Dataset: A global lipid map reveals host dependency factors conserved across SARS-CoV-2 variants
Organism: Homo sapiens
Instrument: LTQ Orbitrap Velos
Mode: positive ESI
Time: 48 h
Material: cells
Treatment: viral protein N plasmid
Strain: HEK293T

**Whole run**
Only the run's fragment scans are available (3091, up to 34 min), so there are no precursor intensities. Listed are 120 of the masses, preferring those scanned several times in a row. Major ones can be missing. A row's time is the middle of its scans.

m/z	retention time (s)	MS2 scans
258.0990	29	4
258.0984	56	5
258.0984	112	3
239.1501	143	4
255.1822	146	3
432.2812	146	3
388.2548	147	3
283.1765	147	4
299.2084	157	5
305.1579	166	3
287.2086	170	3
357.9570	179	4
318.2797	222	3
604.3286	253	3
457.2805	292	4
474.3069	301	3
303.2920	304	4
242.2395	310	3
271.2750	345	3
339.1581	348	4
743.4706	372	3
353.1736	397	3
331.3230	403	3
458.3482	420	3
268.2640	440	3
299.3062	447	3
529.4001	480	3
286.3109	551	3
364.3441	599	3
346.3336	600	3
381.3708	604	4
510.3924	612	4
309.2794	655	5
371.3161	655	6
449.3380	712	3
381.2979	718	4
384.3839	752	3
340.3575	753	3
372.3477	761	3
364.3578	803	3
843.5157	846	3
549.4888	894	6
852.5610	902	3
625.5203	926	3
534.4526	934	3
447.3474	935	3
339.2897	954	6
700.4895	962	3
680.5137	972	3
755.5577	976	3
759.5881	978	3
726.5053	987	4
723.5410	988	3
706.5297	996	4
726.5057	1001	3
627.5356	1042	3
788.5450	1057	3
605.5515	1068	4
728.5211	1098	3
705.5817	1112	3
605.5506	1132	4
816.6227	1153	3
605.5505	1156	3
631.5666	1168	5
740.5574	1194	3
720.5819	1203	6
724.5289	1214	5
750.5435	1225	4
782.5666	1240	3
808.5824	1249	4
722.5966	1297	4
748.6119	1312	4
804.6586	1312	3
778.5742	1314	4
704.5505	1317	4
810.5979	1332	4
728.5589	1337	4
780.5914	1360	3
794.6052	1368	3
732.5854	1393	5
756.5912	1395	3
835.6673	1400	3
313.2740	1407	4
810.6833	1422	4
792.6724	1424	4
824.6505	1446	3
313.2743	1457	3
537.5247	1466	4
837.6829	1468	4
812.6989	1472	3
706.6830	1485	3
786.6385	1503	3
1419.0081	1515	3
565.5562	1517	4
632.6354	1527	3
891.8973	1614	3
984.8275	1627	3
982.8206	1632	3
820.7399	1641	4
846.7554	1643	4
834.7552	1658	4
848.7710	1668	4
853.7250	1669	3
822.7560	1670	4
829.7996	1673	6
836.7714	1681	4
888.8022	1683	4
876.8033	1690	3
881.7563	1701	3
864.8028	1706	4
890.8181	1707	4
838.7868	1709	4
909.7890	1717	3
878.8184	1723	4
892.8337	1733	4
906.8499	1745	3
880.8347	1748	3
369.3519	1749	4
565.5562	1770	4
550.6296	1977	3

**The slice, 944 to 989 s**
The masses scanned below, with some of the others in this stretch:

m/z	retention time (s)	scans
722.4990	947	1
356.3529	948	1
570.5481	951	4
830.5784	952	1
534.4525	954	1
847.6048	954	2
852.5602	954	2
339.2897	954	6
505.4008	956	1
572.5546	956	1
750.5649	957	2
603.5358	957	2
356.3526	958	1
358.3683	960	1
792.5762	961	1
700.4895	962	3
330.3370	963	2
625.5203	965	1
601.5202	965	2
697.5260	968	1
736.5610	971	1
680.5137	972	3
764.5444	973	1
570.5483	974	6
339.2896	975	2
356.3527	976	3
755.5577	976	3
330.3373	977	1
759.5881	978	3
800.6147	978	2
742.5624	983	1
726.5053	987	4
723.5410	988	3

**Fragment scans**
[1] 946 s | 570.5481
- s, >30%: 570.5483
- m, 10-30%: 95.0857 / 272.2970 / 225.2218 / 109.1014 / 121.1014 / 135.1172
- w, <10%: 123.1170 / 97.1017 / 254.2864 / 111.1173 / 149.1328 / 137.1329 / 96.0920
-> Fragments with one fitting formula: 135.1172 C10H15+, 123.1170 C9H15+, 121.1014 C9H13+, 109.1014 C8H13+, 95.0857 C7H11+.

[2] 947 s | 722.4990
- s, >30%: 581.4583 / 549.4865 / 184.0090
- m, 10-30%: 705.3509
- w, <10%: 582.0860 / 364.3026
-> Best ion formula, uncertain: C37H73NO10P+. A better scan would help confirm this.

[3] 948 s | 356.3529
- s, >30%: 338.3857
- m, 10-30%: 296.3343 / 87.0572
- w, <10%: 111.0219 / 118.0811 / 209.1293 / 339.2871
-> Best ion formula, uncertain: C22H46NO2+. Some main peaks are unassigned, so the spectrum may be mixed.

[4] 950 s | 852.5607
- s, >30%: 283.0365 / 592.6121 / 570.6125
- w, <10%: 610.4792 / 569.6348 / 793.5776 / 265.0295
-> Best ion formula, uncertain: C43H83NO13P+.

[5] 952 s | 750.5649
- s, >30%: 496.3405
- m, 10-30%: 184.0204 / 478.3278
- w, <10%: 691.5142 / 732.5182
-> Likely formula C40H80NO9P ([M+H]+, ion C40H81NO9P+). Likely class: Glycerophospholipids. A better scan would help confirm this.

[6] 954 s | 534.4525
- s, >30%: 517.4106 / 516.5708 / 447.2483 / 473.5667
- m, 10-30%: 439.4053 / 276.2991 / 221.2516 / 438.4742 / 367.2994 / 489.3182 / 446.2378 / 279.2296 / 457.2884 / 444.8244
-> Best ion formula, uncertain: C33H60NO4+. Some main peaks are unassigned, so the spectrum may be mixed.

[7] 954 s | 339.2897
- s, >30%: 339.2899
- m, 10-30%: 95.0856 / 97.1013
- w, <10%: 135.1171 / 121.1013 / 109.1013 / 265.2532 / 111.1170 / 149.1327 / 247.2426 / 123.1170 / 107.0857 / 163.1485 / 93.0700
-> Likely formula C21H40O4 ([M+H-H2O]+, ion C21H39O3+).

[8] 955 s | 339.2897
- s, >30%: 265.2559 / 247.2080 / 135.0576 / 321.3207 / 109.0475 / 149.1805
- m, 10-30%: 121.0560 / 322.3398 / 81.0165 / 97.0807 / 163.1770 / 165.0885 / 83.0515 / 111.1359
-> Best ion formula, uncertain: C21H39O3+. A better scan would help confirm this. Some main peaks are unassigned, so the spectrum may be mixed.

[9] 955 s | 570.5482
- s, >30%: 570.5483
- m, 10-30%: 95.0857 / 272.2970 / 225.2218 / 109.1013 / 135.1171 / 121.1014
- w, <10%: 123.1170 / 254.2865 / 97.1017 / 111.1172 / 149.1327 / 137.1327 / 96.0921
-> Fragments with one fitting formula: 135.1171 C10H15+, 123.1170 C9H15+, 121.1014 C9H13+, 109.1013 C8H13+, 95.0857 C7H11+.

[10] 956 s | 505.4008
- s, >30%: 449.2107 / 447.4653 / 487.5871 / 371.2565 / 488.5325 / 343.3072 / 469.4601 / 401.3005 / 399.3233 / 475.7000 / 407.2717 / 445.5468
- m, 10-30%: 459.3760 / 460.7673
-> Best ion formula, uncertain: C30H53N2O4+. A better scan would help confirm this. Some main peaks are unassigned, so the spectrum may be mixed.

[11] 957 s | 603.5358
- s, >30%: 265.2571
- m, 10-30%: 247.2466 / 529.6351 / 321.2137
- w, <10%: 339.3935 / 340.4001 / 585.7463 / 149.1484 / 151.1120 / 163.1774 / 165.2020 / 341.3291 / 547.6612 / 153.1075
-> Best ion formula, uncertain: C39H71O4+. Some main peaks are unassigned, so the spectrum may be mixed.

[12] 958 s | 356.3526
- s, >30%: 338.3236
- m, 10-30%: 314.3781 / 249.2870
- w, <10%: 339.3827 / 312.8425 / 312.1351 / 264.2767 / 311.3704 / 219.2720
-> Ion formula C22H46NO2+; adduct and structure open. A better scan would help confirm this. Some main peaks are unassigned, so the spectrum may be mixed.

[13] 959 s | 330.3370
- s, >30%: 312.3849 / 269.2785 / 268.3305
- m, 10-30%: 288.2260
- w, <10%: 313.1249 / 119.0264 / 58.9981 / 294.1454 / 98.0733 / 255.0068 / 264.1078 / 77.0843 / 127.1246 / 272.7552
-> Best ion formula, uncertain: C20H44NO2+. Some main peaks are unassigned, so the spectrum may be mixed.

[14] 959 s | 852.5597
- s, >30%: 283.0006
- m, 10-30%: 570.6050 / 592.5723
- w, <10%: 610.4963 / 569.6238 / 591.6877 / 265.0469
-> Likely the lipid PI 34:2 (C43H79O13P, [M+NH4]+). A better scan would help confirm this.

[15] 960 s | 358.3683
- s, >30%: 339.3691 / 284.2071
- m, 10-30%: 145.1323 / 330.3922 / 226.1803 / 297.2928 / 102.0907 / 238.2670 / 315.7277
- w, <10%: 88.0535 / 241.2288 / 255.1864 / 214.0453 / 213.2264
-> Best ion formula, uncertain: C22H48NO2+. Some main peaks are unassigned, so the spectrum may be mixed.

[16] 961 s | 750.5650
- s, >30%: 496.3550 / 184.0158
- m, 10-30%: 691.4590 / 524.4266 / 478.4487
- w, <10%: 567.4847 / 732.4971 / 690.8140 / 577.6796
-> Best ion formula, uncertain: C40H81NO9P+. A better scan would help confirm this.

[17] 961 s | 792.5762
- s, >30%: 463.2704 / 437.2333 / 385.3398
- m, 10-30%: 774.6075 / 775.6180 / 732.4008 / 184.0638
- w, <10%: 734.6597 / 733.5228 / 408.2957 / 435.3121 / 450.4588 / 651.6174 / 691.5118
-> Tentatively the lipid PS 36:0 (C42H82NO10P, [M+H]+).

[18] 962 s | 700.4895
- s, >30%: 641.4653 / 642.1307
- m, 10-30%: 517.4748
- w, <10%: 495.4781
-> Best ion formula, uncertain: C36H72NNaO8P+. A better scan would help confirm this. Some main peaks are unassigned, so the spectrum may be mixed.

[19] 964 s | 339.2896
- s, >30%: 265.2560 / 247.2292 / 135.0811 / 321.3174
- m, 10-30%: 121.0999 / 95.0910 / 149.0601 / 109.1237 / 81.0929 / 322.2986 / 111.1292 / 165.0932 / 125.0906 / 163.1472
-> Best ion formula, uncertain: C21H39O3+. May be an in-source fragment. Some main peaks are unassigned, so the spectrum may be mixed.

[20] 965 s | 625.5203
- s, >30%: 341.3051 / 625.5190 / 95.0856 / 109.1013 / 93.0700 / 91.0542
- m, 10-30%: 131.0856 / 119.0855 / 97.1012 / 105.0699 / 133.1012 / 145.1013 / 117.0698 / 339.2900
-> Best ion formula, uncertain: C41H69O4+.

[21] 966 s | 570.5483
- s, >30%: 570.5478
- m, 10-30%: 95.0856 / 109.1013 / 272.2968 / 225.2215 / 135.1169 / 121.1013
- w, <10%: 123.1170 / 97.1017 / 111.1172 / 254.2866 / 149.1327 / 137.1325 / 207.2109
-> Fragments with one fitting formula: 135.1169 C10H15+, 123.1170 C9H15+, 121.1013 C9H13+, 109.1013 C8H13+, 95.0856 C7H11+.

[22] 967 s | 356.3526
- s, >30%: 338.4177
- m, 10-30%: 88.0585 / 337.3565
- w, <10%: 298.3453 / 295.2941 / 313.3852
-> Ion formula C22H46NO2+; adduct and structure open. Some main peaks are unassigned, so the spectrum may be mixed.

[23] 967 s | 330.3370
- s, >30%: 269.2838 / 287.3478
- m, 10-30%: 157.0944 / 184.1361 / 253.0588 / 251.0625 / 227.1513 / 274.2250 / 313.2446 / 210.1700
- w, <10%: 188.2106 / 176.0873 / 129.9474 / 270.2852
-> Ion formula C20H44NO2+; adduct and structure open. Some main peaks are unassigned, so the spectrum may be mixed.

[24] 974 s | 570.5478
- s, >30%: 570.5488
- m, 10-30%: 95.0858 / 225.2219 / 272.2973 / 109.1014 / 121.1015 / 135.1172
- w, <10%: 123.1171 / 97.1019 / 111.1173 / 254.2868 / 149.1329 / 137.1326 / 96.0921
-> Fragments with one fitting formula: 135.1172 C10H15+, 123.1171 C9H15+, 121.1015 C9H13+, 109.1014 C8H13+, 95.0858 C7H11+.

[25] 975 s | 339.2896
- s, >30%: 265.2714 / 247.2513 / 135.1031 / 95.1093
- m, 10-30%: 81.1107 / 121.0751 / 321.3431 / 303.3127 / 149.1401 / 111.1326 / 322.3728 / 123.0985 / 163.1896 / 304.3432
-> Ion formula C21H39O3+; adduct and structure open. A better scan would help confirm this. Some main peaks are unassigned, so the spectrum may be mixed.

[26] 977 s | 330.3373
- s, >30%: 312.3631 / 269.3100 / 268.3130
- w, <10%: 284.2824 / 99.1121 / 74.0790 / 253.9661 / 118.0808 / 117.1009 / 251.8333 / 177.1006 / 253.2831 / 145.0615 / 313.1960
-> Best ion formula, uncertain: C20H44NO2+. Some main peaks are unassigned, so the spectrum may be mixed.

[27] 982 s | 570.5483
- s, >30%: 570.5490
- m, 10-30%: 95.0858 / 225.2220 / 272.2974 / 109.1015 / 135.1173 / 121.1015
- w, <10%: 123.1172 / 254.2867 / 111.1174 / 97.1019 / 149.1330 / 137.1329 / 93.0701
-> Fragments with one fitting formula: 135.1173 C10H15+, 123.1172 C9H15+, 121.1015 C9H13+, 109.1015 C8H13+, 95.0858 C7H11+.

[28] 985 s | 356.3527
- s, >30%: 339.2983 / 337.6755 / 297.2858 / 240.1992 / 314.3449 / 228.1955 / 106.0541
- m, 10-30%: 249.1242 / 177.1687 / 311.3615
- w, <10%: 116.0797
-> Best ion formula, uncertain: C22H46NO2+. Some main peaks are unassigned, so the spectrum may be mixed.

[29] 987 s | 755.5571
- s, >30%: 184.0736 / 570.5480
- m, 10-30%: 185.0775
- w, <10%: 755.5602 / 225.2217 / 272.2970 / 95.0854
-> Ranked ion formulas (unconfirmed): C45H75N2O7+, score 0.14.

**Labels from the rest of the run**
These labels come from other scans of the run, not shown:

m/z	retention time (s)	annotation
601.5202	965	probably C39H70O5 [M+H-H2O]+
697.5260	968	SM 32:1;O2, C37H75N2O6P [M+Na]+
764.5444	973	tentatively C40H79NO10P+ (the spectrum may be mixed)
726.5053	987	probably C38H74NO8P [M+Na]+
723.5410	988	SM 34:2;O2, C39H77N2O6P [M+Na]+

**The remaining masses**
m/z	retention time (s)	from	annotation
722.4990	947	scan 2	tentatively C37H73NO10P+
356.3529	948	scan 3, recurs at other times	tentatively C22H46NO2+ (the spectrum may be mixed) (perhaps background, or a peak's tail)
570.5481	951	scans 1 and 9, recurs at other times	not assigned (perhaps background, or a peak's tail)
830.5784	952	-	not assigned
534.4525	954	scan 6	tentatively C33H60NO4+ (the spectrum may be mixed)
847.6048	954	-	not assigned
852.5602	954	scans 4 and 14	likely PI 34:2, C43H79O13P [M+NH4]+
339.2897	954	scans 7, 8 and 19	probably C21H40O4 [M+H-H2O]+
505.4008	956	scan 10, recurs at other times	tentatively C30H53N2O4+ (the spectrum may be mixed) (perhaps background, or a peak's tail)
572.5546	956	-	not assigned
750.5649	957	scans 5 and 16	probably C40H80NO9P [M+H]+
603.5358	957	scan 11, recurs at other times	tentatively C39H71O4+ (the spectrum may be mixed) (perhaps background, or a peak's tail)
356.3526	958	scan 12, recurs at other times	probably C22H46NO2+ (the spectrum may be mixed) (perhaps background, or a peak's tail)
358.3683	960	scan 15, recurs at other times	tentatively C22H48NO2+ (the spectrum may be mixed) (perhaps background, or a peak's tail)
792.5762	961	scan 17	tentatively PS 36:0, C42H82NO10P [M+H]+
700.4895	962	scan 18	tentatively C36H72NNaO8P+ (the spectrum may be mixed)
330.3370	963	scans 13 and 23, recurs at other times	tentatively C20H44NO2+ (the spectrum may be mixed) (perhaps background, or a peak's tail)
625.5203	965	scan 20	tentatively C41H69O4+
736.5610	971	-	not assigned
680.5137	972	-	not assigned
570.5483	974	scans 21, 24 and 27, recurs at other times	not assigned (perhaps background, or a peak's tail)
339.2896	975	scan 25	probably C21H39O3+ (the spectrum may be mixed)
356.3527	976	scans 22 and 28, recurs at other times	probably C22H46NO2+ (the spectrum may be mixed) (perhaps background, or a peak's tail)
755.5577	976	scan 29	not assigned
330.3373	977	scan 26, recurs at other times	tentatively C20H44NO2+ (the spectrum may be mixed) (perhaps background, or a peak's tail)
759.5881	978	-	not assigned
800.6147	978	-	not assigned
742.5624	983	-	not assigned